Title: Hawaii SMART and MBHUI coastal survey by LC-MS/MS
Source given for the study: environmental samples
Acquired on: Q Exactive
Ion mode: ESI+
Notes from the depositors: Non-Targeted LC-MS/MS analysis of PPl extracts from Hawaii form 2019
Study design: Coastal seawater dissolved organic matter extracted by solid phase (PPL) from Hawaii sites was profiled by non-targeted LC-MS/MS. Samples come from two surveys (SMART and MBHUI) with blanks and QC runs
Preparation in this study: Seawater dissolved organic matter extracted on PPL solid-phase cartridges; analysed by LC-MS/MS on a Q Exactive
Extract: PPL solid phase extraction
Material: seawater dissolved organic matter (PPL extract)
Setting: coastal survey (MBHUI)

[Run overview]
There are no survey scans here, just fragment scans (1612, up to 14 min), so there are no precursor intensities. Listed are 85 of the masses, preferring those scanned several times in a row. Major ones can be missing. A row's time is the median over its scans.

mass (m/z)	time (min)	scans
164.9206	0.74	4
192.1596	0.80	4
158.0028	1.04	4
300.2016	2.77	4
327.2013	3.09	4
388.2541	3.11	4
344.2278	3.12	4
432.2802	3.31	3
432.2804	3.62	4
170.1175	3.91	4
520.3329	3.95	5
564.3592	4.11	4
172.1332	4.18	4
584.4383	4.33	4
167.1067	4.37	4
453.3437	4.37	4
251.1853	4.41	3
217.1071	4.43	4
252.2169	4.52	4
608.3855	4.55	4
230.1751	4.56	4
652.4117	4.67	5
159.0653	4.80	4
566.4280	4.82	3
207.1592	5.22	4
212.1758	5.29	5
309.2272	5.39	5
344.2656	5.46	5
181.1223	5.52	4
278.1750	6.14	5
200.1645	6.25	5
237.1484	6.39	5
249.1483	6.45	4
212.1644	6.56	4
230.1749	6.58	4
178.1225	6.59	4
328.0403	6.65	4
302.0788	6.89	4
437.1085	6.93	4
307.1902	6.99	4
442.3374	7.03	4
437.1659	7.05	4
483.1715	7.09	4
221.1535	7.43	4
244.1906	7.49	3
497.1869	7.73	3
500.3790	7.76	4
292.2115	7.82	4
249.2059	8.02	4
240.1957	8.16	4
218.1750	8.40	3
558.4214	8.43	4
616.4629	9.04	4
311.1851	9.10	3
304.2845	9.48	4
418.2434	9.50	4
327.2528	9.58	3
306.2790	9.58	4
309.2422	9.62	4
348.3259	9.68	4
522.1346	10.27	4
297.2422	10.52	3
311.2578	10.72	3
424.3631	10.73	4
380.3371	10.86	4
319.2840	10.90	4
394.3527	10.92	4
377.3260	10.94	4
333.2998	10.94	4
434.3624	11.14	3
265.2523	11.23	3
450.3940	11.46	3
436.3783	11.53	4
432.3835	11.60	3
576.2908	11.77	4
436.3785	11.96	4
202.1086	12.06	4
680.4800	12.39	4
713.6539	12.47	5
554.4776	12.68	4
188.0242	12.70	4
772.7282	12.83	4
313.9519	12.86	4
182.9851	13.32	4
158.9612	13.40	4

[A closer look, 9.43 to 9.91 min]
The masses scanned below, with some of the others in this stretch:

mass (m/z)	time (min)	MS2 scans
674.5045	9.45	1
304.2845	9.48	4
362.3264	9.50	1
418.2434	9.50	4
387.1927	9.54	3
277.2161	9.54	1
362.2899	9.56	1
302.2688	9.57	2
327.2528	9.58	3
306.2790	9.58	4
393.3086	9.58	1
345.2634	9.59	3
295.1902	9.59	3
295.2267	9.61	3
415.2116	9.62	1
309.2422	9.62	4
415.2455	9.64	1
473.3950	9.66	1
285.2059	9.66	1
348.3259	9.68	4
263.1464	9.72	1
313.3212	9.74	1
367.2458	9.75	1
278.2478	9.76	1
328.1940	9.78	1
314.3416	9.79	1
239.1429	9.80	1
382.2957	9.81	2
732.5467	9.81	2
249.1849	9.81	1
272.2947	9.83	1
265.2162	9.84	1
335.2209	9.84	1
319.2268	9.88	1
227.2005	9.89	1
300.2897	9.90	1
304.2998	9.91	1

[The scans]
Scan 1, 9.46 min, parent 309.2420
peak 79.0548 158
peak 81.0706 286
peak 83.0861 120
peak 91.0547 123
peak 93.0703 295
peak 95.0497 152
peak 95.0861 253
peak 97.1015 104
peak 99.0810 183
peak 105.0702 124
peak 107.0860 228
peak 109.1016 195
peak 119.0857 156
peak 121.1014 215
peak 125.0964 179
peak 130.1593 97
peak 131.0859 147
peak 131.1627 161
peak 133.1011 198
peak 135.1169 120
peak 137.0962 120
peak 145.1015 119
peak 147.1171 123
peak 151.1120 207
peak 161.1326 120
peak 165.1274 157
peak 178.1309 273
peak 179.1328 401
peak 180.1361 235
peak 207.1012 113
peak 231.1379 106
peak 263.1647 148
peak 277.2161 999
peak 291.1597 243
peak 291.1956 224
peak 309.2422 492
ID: Composition C19H33O3+; not identified further. (p = 0.99).
Annotated peaks: 309.2422 = precursor | 277.2161 = C18H29O2+ (loss of CH4O) | 165.1274 = C11H17O+ (loss of C8H16O2) | 161.1326 = C12H17+ (loss of C7H16O3) | 151.1120 = C10H15O+ (loss of C9H18O2) | 147.1171 = C11H15+ (loss of C8H18O3) | 145.1015 = C11H13+ | 137.0962 = C9H13O+ (loss of C10H20O2) | 135.1169 = C10H15+ (loss of C9H18O3) | 133.1011 = C10H13+ (loss of C9H20O3) | 131.0859 = C10H11+ | 125.0964 = C8H13O+ (loss of C11H20O2) | 119.0857 = C9H11+ (loss of C10H22O3) | 109.1016 = C8H13+ | 107.0860 = C8H11+ | 105.0702 = C8H9+ | 99.0810 = C6H11O+ | 97.1015 = C7H13+ | 95.0861 = C7H11+ | 95.0497 = C6H7O+ | 93.0703 = C7H9+ | 91.0547 = C7H7+ | 83.0861 = C6H11+ | 81.0706 = C6H9+ | 79.0548 = C6H7+

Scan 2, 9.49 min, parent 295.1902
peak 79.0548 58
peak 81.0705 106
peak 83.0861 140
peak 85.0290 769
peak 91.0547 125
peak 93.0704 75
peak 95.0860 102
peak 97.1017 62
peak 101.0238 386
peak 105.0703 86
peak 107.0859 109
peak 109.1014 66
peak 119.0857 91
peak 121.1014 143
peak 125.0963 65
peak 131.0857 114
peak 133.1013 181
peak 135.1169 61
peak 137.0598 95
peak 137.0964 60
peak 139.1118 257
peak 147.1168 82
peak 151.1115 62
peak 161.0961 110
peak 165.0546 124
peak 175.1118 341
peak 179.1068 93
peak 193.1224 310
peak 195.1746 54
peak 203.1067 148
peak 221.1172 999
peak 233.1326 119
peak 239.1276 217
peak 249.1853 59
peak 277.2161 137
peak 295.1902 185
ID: Likely formula C17H26O4 ([M+H]+, ion C17H27O4+). (p = 0.84).
Annotated peaks: 295.1902 = precursor | 249.1853 = C16H25O2+ (loss of CH2O2) | 239.1276 = C13H19O4+ (loss of C4H8) | 221.1172 = C13H17O3+ (loss of C4H10O) | 195.1746 = C13H23O+ (loss of C4H4O3) | 193.1224 = C12H17O2+ (loss of C5H10O2) | 179.1068 = C11H15O2+ (loss of C6H12O2) | 175.1118 = C12H15O+ (loss of C5H12O3) | 165.0546 = C9H9O3+ (loss of C8H18O) | 161.0961 = C11H13O+ (loss of C6H14O3) | 151.1115 = C10H15O+ (loss of C7H12O3) | 147.1168 = C11H15+ (loss of C6H12O4) | 139.1118 = C9H15O+ (loss of C8H12O3) | 137.0964 = C9H13O+ (loss of C8H14O3) | 137.0598 = C8H9O2+ (loss of C9H18O2) | 135.1169 = C10H15+ (loss of C7H12O4) | 133.1013 = C10H13+ (loss of C7H14O4) | 131.0857 = C10H11+ (loss of C7H16O4) | 125.0963 = C8H13O+ (loss of C9H14O3) | 119.0857 = C9H11+ (loss of C8H16O4) | 109.1014 = C8H13+ (loss of C9H14O4) | 107.0859 = C8H11+ (loss of C9H16O4) | 105.0703 = C8H9+ (loss of C9H18O4) | 101.0238 = C4H5O3+ (loss of C13H22O) | 97.1017 = C7H13+ (loss of C10H14O4) | 95.0860 = C7H11+ | 93.0704 = C7H9+ | 91.0547 = C7H7+ | 85.0290 = C4H5O2+ | 83.0861 = C6H11+ | 81.0705 = C6H9+ | 79.0548 = C6H7+

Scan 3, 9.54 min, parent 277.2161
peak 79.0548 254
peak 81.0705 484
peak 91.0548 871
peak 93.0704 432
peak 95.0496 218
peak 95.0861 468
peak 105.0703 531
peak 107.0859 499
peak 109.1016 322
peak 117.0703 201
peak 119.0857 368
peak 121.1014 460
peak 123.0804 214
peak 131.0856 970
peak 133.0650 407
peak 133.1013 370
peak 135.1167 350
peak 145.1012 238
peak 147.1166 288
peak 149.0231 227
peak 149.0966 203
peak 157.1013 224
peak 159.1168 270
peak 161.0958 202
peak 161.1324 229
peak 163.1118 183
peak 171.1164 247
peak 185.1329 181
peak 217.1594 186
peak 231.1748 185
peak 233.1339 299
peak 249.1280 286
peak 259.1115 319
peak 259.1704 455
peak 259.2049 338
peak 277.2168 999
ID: Composition C18H29O2+; not identified further. (p = 1.00).
Annotated peaks: 277.2168 = precursor | 231.1748 = C16H23O+ (loss of C2H6O) | 217.1594 = C15H21O+ (loss of C3H8O) | 163.1118 = C11H15O+ (loss of C7H14O) | 161.1324 = C12H17+ (loss of C6H12O2) | 161.0958 = C11H13O+ (loss of C7H16O) | 159.1168 = C12H15+ (loss of C6H14O2) | 149.0966 = C10H13O+ (loss of C8H16O) | 147.1166 = C11H15+ (loss of C7H14O2) | 145.1012 = C11H13+ (loss of C7H16O2) | 135.1167 = C10H15+ (loss of C8H14O2) | 133.1013 = C10H13+ (loss of C8H16O2) | 133.0650 = C9H9O+ (loss of C9H20O) | 131.0856 = C10H11+ (loss of C8H18O2) | 123.0804 = C8H11O+ (loss of C10H18O) | 119.0857 = C9H11+ (loss of C9H18O2) | 117.0703 = C9H9+ (loss of C9H20O2) | 109.1016 = C8H13+ (loss of C10H16O2) | 107.0859 = C8H11+ (loss of C10H18O2) | 105.0703 = C8H9+ (loss of C10H20O2) | 95.0861 = C7H11+ (loss of C11H18O2) | 95.0496 = C6H7O+ (loss of C12H22O) | 93.0704 = C7H9+ (loss of C11H20O2) | 91.0548 = C7H7+ (loss of C11H22O2) | 81.0705 = C6H9+ (loss of C12H20O2) | 79.0548 = C6H7+ (loss of C12H22O2)

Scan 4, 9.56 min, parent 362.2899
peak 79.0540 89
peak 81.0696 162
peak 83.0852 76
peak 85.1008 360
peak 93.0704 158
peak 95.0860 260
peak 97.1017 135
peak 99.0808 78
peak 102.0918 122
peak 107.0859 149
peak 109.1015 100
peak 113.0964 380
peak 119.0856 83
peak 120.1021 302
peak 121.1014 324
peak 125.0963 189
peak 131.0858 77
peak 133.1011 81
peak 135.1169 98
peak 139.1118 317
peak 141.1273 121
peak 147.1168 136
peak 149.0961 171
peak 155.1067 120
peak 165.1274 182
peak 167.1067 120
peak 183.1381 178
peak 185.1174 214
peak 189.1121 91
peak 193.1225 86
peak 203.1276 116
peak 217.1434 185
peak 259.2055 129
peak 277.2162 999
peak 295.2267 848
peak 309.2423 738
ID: Composition C19H40NO5+; not identified further. (p = 1.00). Class: Fatty Acyls.
Annotated peaks: 309.2423 = C19H33O3+ (loss of 2 H2O + NH3) | 295.2267 = C18H31O3+ | 277.2162 = C18H29O2+ | 259.2055 = C18H27O+ | 217.1434 = C11H21O4+ (loss of C8H19NO) | 203.1276 = C10H19O4+ (loss of C9H21NO) | 193.1225 = C12H17O2+ | 189.1121 = C9H17O4+ (loss of C10H23NO) | 185.1174 = C10H17O3+ | 183.1381 = C11H19O2+ | 167.1067 = C10H15O2+ | 165.1274 = C11H17O+ | 155.1067 = C9H15O2+ | 149.0961 = C10H13O+ | 147.1168 = C11H15+ | 141.1273 = C9H17O+ | 139.1118 = C9H15O+ | 135.1169 = C10H15+ | 133.1011 = C10H13+ | 131.0858 = C10H11+ | 125.0963 = C8H13O+ | 119.0856 = C9H11+ | 113.0964 = C7H13O+ | 109.1015 = C8H13+ | 107.0859 = C8H11+ | 99.0808 = C6H11O+ | 97.1017 = C7H13+ | 95.0860 = C7H11+ | 93.0704 = C7H9+ | 85.1008 = C6H13+ | 83.0852 = C6H11+ | 81.0696 = C6H9+ | 79.0540 = C6H7+

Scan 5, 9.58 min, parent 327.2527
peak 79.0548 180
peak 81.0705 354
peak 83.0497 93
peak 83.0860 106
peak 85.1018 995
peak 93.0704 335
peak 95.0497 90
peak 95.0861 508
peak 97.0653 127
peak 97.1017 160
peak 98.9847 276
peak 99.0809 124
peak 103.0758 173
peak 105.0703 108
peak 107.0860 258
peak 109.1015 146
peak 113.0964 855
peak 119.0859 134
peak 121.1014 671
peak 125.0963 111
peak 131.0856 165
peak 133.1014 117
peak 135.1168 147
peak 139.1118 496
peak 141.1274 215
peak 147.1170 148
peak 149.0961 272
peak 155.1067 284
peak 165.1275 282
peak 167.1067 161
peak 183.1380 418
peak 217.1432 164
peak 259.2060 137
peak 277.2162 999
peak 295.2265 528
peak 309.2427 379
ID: Likely formula C19H34O4 ([M+H]+, ion C19H35O4+). (p = 0.95). Class: Fatty Acyls.
Annotated peaks: 309.2427 = C19H33O3+ (loss of H2O) | 277.2162 = C18H29O2+ | 259.2060 = C18H27O+ | 217.1432 = C11H21O4+ (loss of C8H14) | 183.1380 = C11H19O2+ (loss of C8H16O2) | 167.1067 = C10H15O2+ (loss of C9H20O2) | 165.1275 = C11H17O+ (loss of C8H18O3) | 155.1067 = C9H15O2+ (loss of C10H20O2) | 149.0961 = C10H13O+ | 147.1170 = C11H15+ | 141.1274 = C9H17O+ (loss of C10H18O3) | 139.1118 = C9H15O+ (loss of C10H20O3) | 135.1168 = C10H15+ (loss of C9H20O4) | 133.1014 = C10H13+ | 131.0856 = C10H11+ | 125.0963 = C8H13O+ | 119.0859 = C9H11+ | 113.0964 = C7H13O+ | 109.1015 = C8H13+ | 107.0860 = C8H11+ | 105.0703 = C8H9+ | 103.0758 = C5H11O2+ | 99.0809 = C6H11O+ | 97.1017 = C7H13+ | 97.0653 = C6H9O+ | 95.0861 = C7H11+ | 95.0497 = C6H7O+ | 93.0704 = C7H9+ | 85.1018 = C6H13+ | 83.0860 = C6H11+ | 83.0497 = C5H7O+ | 81.0705 = C6H9+ | 79.0548 = C6H7+

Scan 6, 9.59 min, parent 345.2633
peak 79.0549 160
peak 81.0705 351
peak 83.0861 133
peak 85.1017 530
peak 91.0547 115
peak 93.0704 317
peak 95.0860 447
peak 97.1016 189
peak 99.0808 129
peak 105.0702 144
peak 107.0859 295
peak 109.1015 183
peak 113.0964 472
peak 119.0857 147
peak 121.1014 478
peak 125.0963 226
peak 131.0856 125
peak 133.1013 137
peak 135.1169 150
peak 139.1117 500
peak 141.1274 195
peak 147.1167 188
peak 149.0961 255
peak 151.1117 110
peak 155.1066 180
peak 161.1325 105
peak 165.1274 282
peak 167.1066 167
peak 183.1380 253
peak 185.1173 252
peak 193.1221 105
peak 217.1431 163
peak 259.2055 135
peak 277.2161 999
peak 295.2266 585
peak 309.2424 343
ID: A weak lead: FA 18:1;O3 methyl ester, C19H36O5, [M+H]+. (p = 0.54).
Annotated peaks: 309.2424 = C19H33O3+ (loss of 2 H2O) | 295.2266 = C18H31O3+ | 277.2161 = C18H29O2+ | 259.2055 = C18H27O+ | 217.1431 = C11H21O4+ (loss of C8H16O) | 185.1173 = C10H17O3+ (loss of C9H20O2) | 183.1380 = C11H19O2+ (loss of C8H18O3) | 167.1066 = C10H15O2+ | 165.1274 = C11H17O+ | 161.1325 = C12H17+ | 155.1066 = C9H15O2+ (loss of C10H22O3) | 151.1117 = C10H15O+ | 149.0961 = C10H13O+ | 147.1167 = C11H15+ | 141.1274 = C9H17O+ | 139.1117 = C9H15O+ | 135.1169 = C10H15+ | 133.1013 = C10H13+ | 131.0856 = C10H11+ | 125.0963 = C8H13O+ | 119.0857 = C9H11+ | 113.0964 = C7H13O+ | 109.1015 = C8H13+ | 107.0859 = C8H11+ | 105.0702 = C8H9+ | 99.0808 = C6H11O+ | 97.1016 = C7H13+ | 95.0860 = C7H11+ | 93.0704 = C7H9+ | 91.0547 = C7H7+ | 85.1017 = C6H13+ | 83.0861 = C6H11+ | 81.0705 = C6H9+ | 79.0549 = C6H7+

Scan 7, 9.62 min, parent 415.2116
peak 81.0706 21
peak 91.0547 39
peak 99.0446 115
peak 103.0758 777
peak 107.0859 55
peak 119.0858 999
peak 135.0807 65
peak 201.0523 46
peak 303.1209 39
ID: Likely formula C24H30O6 ([M+H]+, ion C24H31O6+). (p = 0.77).
Annotated peaks: 135.0807 = C9H11O+ | 119.0858 = C9H11+ | 107.0859 = C8H11+ | 103.0758 = C5H11O2+ | 99.0446 = C5H7O2+
Possible structures for C24H30O6 [M+H]+ (probability): Dimethyldibenzylidene sorbitol, Cc1ccc(C2OC3COC(c4ccc(C)c(C)c4)OC3C(C(O)CO)O2)cc1C, p=0.08 | CCc1ccc(C2OC3COC(c4ccc(CC)cc4)OC3C(C(O)CO)O2)cc1, p=0.06 | other, p=0.86

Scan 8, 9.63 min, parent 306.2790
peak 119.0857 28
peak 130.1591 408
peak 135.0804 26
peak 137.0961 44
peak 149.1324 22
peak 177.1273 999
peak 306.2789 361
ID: Likely formula C20H35NO ([M+H]+, ion C20H36NO+). (p = 0.78). Class: Benzene and substituted derivatives.
Annotated peaks: 306.2789 = precursor | 177.1273 = C12H17O+ (loss of C8H19N) | 137.0961 = C9H13O+ (loss of C11H23N) | 130.1591 = C8H20N+ (loss of C12H16O)
Possible structures for C20H35NO [M+H]+ (probability): 2-tert-butyl-6-[(dibutylamino)methyl]-4-methylphenol, CCCCN(CCCC)Cc1cc(C)cc(C(C)(C)C)c1O, p=0.34 | 2-tert-butyl-4-[(dibutylamino)methyl]-6-methylphenol, CCCCN(CCCC)Cc1cc(C)c(O)c(C(C)(C)C)c1, p=0.04 | other, p=0.62

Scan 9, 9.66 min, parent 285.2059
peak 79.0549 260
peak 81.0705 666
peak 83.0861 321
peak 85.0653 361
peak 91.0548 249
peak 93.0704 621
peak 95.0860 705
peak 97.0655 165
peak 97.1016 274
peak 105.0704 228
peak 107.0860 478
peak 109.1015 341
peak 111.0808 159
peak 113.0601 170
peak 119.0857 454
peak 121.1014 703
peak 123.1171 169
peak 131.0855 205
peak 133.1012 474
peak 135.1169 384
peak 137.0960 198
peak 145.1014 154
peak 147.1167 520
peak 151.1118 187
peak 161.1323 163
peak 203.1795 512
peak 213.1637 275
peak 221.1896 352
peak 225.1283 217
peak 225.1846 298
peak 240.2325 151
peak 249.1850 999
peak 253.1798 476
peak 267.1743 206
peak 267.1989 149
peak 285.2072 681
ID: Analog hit: 8-hydroxy-8-(3-octyloxiran-2-yl)octanoic acid | CCCCCCCCC1OC1C(O)CCCCCCC(=O)O | [M+H]+ | delta -30.0470 | -C2H6. Ion C16H29O4+, neutral C16H28O4. The link is tentative.
Annotated peaks: 285.2072 = precursor | 249.1850 = C16H25O2+ (loss of 2 H2O) | 213.1637 = C16H21+ | 203.1795 = C15H23+ | 151.1118 = C10H15O+ (loss of C6H14O3) | 147.1167 = C11H15+ | 137.0960 = C9H13O+ (loss of C7H16O3) | 135.1169 = C10H15+ (loss of C6H14O4) | 131.0855 = C10H11+ | 123.1171 = C9H15+ (loss of C7H14O4) | 119.0857 = C9H11+ | 111.0808 = C7H11O+ (loss of C9H18O3) | 109.1015 = C8H13+ (loss of C8H16O4) | 107.0860 = C8H11+ (loss of C8H18O4) | 105.0704 = C8H9+ | 97.1016 = C7H13+ (loss of C9H16O4) | 97.0655 = C6H9O+ (loss of C10H20O3) | 95.0860 = C7H11+ (loss of C9H18O4) | 93.0704 = C7H9+ (loss of C9H20O4) | 91.0548 = C7H7+ | 85.0653 = C5H9O+ | 83.0861 = C6H11+ | 81.0705 = C6H9+ | 79.0549 = C6H7+

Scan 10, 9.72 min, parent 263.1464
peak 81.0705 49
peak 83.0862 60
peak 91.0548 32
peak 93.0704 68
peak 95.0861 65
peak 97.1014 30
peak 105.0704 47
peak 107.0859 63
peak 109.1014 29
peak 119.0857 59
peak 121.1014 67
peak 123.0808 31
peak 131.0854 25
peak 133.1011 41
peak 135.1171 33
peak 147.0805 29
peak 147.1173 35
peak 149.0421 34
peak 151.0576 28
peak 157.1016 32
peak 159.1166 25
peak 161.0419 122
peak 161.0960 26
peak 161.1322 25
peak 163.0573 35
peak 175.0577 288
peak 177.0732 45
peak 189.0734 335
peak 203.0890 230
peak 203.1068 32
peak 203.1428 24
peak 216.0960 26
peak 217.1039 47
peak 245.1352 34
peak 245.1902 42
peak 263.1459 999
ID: Composition C16H23OS+; not identified further. (p = 0.91).
Annotated peaks: 263.1459 = precursor | 203.1428 = C14H19O+ (loss of C2H4S) | 203.0890 = C13H15S+ (loss of C3H8O) | 189.0734 = C12H13S+ (loss of C4H10O) | 177.0732 = C11H13S+ (loss of C5H10O) | 175.0577 = C11H11S+ (loss of C5H12O) | 163.0573 = C10H11S+ (loss of C6H12O) | 161.1322 = C12H17+ (loss of C4H6OS) | 161.0960 = C11H13O+ (loss of C5H10S) | 161.0419 = C10H9S+ (loss of C6H14O) | 159.1166 = C12H15+ (loss of C4H8OS) | 157.1016 = C12H13+ (loss of C4H10OS) | 151.0576 = C9H11S+ (loss of C7H12O) | 149.0421 = C9H9S+ (loss of C7H14O) | 147.1173 = C11H15+ (loss of C5H8OS) | 147.0805 = C10H11O+ (loss of C6H12S) | 135.1171 = C10H15+ (loss of C6H8OS) | 133.1011 = C10H13+ (loss of C6H10OS) | 131.0854 = C10H11+ (loss of C6H12OS) | 123.0808 = C8H11O+ (loss of C8H12S) | 119.0857 = C9H11+ (loss of C7H12OS) | 109.1014 = C8H13+ (loss of C8H10OS) | 107.0859 = C8H11+ (loss of C8H12OS) | 105.0704 = C8H9+ (loss of C8H14OS) | 97.1014 = C7H13+ (loss of C9H10OS) | 95.0861 = C7H11+ (loss of C9H12OS) | 93.0704 = C7H9+ (loss of C9H14OS) | 91.0548 = C7H7+ (loss of C9H16OS) | 83.0862 = C6H11+ (loss of C10H12OS) | 81.0705 = C6H9+ (loss of C10H14OS)

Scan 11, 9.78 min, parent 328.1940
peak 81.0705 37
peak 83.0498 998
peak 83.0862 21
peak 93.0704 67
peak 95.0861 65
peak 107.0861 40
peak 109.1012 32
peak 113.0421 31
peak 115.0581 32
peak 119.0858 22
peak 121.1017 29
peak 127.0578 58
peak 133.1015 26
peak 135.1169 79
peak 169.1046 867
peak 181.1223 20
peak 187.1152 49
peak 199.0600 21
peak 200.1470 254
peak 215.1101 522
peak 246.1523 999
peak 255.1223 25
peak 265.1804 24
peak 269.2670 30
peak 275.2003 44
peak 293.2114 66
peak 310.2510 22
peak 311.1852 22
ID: Composition C17H30NO3S+; not identified further. (p = 0.96).
Annotated peaks: 246.1523 = C12H24NO2S+ (loss of C5H6O) | 215.1101 = C11H19O2S+ (loss of C6H11NO) | 200.1470 = C11H22NS+ (loss of C6H8O3) | 187.1152 = C10H19OS+ (loss of C7H11NO2) | 169.1046 = C10H17S+ (loss of C7H13NO3) | 135.1169 = C10H15+ (loss of C7H15NO3S) | 127.0578 = C7H11S+ | 107.0861 = C8H11+ | 95.0861 = C7H11+ | 93.0704 = C7H9+ | 83.0498 = C5H7O+

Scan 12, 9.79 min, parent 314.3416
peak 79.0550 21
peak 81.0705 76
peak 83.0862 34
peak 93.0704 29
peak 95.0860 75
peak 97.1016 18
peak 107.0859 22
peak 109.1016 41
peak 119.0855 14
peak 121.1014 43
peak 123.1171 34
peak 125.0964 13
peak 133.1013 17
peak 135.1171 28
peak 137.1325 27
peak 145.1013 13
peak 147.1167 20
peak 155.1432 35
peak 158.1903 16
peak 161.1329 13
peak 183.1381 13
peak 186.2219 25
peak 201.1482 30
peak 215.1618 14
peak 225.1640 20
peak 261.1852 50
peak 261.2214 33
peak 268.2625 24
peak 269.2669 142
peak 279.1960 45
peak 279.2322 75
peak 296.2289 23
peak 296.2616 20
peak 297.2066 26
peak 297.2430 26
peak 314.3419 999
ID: Ion formula probably C20H44NO+. A better scan would help confirm this.

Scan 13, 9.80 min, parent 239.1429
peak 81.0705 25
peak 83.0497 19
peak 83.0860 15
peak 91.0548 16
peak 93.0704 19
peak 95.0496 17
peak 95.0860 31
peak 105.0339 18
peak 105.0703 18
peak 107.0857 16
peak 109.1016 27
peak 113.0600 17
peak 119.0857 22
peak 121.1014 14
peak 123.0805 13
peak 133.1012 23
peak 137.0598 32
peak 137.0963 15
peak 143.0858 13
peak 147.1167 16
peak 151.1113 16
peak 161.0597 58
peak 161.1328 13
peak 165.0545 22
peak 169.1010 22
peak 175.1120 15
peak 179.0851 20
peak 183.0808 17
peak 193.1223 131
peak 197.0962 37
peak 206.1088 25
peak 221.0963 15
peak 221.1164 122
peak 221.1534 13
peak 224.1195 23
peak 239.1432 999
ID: Ion formula probably C17H19O+. This spectrum alone may not be enough to confirm it. (p = 0.70).
Annotated peaks: 239.1432 = precursor | 224.1195 = C16H16O+• | 206.1088 = C16H14+• | 197.0962 = C14H13O+ (loss of C3H6) | 183.0808 = C13H11O+ (loss of C4H8) | 179.0851 = C14H11+ (loss of C3H8O) | 175.1120 = C12H15O+ (loss of C5H4) | 169.1010 = C13H13+ (loss of C4H6O) | 151.1113 = C10H15O+ (loss of C7H4) | 147.1167 = C11H15+ (loss of C6H4O) | 143.0858 = C11H11+ (loss of C6H8O) | 137.0963 = C9H13O+ (loss of C8H6) | 133.1012 = C10H13+ (loss of C7H6O) | 123.0805 = C8H11O+ (loss of C9H8) | 119.0857 = C9H11+ (loss of C8H8O) | 109.1016 = C8H13+ (loss of C9H6O) | 107.0857 = C8H11+ (loss of C9H8O) | 105.0703 = C8H9+ (loss of C9H10O) | 105.0339 = C7H5O+ (loss of C10H14) | 95.0860 = C7H11+ (loss of C10H8O) | 95.0496 = C6H7O+ (loss of C11H12) | 93.0704 = C7H9+ (loss of C10H10O) | 91.0548 = C7H7+ (loss of C10H12O) | 83.0860 = C6H11+ (loss of C11H8O) | 83.0497 = C5H7O+ (loss of C12H12) | 81.0705 = C6H9+ (loss of C11H10O)

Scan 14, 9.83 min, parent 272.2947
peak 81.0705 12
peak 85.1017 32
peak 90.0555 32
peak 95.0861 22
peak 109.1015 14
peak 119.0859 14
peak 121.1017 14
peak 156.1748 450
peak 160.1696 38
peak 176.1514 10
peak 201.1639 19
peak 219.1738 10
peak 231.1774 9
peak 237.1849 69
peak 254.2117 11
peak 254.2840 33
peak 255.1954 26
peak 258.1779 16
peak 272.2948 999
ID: Composition C17H38NO+; not identified further. (p = 0.99).
Annotated peaks: 272.2948 = precursor | 160.1696 = C9H22NO+ (loss of C8H16) | 156.1748 = C10H22N+ (loss of C7H16O) | 95.0861 = C7H11+ | 85.1017 = C6H13+ (loss of C11H25NO)

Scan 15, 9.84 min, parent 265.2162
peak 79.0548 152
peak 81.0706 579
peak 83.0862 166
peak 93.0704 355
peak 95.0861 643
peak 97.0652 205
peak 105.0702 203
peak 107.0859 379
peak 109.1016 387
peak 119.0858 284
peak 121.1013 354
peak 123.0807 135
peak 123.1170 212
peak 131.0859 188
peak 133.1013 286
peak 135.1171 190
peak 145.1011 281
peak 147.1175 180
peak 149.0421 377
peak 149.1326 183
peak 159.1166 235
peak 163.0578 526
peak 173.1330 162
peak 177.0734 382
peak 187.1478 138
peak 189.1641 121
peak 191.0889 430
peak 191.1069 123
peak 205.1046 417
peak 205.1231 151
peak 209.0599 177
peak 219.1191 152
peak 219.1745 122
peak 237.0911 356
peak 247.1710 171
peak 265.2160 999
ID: Composition C17H29O2+; not identified further. (p = 1.00).
Annotated peaks: 265.2160 = precursor | 219.1745 = C15H23O+ (loss of C2H6O) | 189.1641 = C14H21+ (loss of C3H8O2) | 187.1478 = C14H19+ | 149.1326 = C11H17+ (loss of C6H12O2) | 147.1175 = C11H15+ (loss of C6H14O2) | 145.1011 = C11H13+ | 135.1171 = C10H15+ (loss of C7H14O2) | 133.1013 = C10H13+ (loss of C7H16O2) | 131.0859 = C10H11+ | 123.1170 = C9H15+ (loss of C8H14O2) | 123.0807 = C8H11O+ (loss of C9H18O) | 119.0858 = C9H11+ (loss of C8H18O2) | 109.1016 = C8H13+ (loss of C9H16O2) | 107.0859 = C8H11+ (loss of C9H18O2) | 105.0702 = C8H9+ (loss of C9H20O2) | 97.0652 = C6H9O+ (loss of C11H20O) | 95.0861 = C7H11+ (loss of C10H18O2) | 93.0704 = C7H9+ (loss of C10H20O2) | 83.0862 = C6H11+ (loss of C11H18O2) | 81.0706 = C6H9+ (loss of C11H20O2) | 79.0548 = C6H7+ (loss of C11H22O2)

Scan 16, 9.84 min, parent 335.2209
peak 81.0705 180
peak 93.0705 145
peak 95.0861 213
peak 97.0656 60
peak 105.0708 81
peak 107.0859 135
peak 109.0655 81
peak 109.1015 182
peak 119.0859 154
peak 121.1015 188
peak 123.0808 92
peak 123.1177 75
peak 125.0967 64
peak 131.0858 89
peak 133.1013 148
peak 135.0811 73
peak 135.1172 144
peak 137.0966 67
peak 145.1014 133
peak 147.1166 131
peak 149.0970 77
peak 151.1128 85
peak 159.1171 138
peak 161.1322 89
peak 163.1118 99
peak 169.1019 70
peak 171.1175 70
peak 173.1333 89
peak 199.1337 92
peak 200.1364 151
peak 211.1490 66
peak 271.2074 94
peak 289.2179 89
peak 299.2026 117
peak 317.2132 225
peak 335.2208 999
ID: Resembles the [M+H]+ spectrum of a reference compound (CC1=C(CCC(C)CC(=O)O)C2(C)CCCC(C)(C)C2C(=O)C1, m/z 321.2424); the precursor differs by +O -H2. So [M+H]+ of C20H30O4. Probably CH2 oxidized to a carbonyl; the site is not known. The link is tentative.
Annotated peaks: 335.2208 = precursor | 317.2132 = C20H29O3+ (loss of H2O) | 289.2179 = C19H29O2+ (loss of CH2O2) | 271.2074 = C19H27O+ (loss of CH2O2 + H2O) | 173.1333 = C13H17+ (loss of C7H14O4) | 163.1118 = C11H15O+ (loss of C9H16O3) | 161.1322 = C12H17+ (loss of C8H14O4) | 159.1171 = C12H15+ (loss of C8H16O4) | 151.1128 = C10H15O+ (loss of C10H16O3) | 149.0970 = C10H13O+ (loss of C10H18O3) | 147.1166 = C11H15+ (loss of C9H16O4) | 145.1014 = C11H13+ (loss of C9H18O4) | 137.0966 = C9H13O+ (loss of C11H18O3) | 135.1172 = C10H15+ | 135.0811 = C9H11O+ | 133.1013 = C10H13+ | 131.0858 = C10H11+ | 125.0967 = C8H13O+ | 123.1177 = C9H15+ | 123.0808 = C8H11O+ | 119.0859 = C9H11+ | 109.1015 = C8H13+ | 109.0655 = C7H9O+ | 107.0859 = C8H11+ | 105.0708 = C8H9+ | 97.0656 = C6H9O+ | 95.0861 = C7H11+ | 93.0705 = C7H9+ | 81.0705 = C6H9+

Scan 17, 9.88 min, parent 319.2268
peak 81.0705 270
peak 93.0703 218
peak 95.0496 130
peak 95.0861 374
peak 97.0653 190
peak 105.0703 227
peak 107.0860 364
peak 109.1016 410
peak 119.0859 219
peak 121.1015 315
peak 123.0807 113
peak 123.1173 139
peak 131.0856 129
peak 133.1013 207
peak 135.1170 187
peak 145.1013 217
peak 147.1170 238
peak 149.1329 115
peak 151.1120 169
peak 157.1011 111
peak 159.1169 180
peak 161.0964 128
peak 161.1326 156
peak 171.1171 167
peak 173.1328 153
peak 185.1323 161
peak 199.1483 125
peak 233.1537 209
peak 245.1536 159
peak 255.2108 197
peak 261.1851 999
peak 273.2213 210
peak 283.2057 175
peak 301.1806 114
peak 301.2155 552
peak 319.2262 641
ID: Composition C20H31O3+; not identified further. (p = 1.00).
Annotated peaks: 319.2262 = precursor | 283.2057 = C20H27O+ (loss of 2 H2O) | 273.2213 = C19H29O+ (loss of CH2O2) | 261.1851 = C17H25O2+ (loss of C3H6O) | 255.2108 = C19H27+ (loss of CH2O2 + H2O) | 245.1536 = C16H21O2+ (loss of C4H10O) | 233.1537 = C15H21O2+ (loss of C5H10O) | 199.1483 = C15H19+ (loss of C5H12O3) | 185.1323 = C14H17+ (loss of C6H14O3) | 173.1328 = C13H17+ (loss of C7H14O3) | 171.1171 = C13H15+ (loss of C7H16O3) | 161.1326 = C12H17+ (loss of C8H14O3) | 161.0964 = C11H13O+ (loss of C9H18O2) | 159.1169 = C12H15+ (loss of C8H16O3) | 157.1011 = C12H13+ (loss of C8H18O3) | 151.1120 = C10H15O+ (loss of C10H16O2) | 149.1329 = C11H17+ (loss of C9H14O3) | 147.1170 = C11H15+ (loss of C9H16O3) | 145.1013 = C11H13+ (loss of C9H18O3) | 135.1170 = C10H15+ (loss of C10H16O3) | 133.1013 = C10H13+ (loss of C10H18O3) | 131.0856 = C10H11+ (loss of C10H20O3) | 123.1173 = C9H15+ (loss of C11H16O3) | 123.0807 = C8H11O+ (loss of C12H20O2) | 119.0859 = C9H11+ | 109.1016 = C8H13+ | 107.0860 = C8H11+ | 105.0703 = C8H9+ | 97.0653 = C6H9O+ | 95.0861 = C7H11+ | 95.0496 = C6H7O+ | 93.0703 = C7H9+ | 81.0705 = C6H9+

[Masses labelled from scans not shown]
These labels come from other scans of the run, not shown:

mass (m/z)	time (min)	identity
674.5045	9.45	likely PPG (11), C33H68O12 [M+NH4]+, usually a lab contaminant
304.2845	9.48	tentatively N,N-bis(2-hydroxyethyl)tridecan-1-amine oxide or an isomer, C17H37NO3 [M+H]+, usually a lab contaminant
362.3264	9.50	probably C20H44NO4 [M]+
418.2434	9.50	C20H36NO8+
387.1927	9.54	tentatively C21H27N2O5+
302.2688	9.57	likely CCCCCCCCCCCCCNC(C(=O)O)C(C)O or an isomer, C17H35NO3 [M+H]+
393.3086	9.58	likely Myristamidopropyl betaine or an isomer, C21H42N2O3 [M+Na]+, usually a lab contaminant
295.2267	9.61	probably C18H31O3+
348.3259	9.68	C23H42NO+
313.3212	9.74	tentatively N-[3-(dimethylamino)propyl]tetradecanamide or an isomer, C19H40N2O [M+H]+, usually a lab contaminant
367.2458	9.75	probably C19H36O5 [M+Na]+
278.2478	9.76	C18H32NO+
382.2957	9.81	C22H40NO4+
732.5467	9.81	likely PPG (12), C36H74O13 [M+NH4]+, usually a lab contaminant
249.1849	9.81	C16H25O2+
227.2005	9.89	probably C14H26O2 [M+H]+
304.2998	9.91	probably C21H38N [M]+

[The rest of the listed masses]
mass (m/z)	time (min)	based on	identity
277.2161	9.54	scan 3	C18H29O2+
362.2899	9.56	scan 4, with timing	probably [M+NH4]+ of the molecule that gives 345.2634 (tentatively FA 18:1;O3 methyl ester)
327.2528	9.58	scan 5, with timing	probably [M+H-H2O]+ of the molecule that gives 345.2634 (tentatively FA 18:1;O3 methyl ester)
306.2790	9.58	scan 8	probably C20H35NO [M+H]+
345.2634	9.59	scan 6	tentatively FA 18:1;O3 methyl ester, C19H36O5 [M+H]+
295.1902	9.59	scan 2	probably C17H26O4 [M+H]+
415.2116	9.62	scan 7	probably C24H30O6 [M+H]+
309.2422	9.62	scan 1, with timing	probably [M+H-2H2O]+ of the molecule that gives 345.2634 (tentatively FA 18:1;O3 methyl ester)
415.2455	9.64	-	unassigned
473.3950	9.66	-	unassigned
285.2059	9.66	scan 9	probably C16H28O4 [M+H]+
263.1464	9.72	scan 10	C16H23OS+
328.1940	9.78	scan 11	C17H30NO3S+
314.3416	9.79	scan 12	tentatively C20H44NO+
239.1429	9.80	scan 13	tentatively C17H19O+
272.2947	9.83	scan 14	C17H38NO+
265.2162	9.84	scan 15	C17H29O2+
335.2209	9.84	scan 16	probably C20H30O4 [M+H]+
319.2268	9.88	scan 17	C20H31O3+
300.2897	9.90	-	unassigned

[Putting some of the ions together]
- At 9.59 min, 4 masses probably come from one molecule, tentatively FA 18:1;O3 methyl ester (C19H36O5): 345.2634 [M+H]+, 362.2899 [M+NH4]+, 327.2528 [M+H-H2O]+ and 309.2422 [M+H-2H2O]+.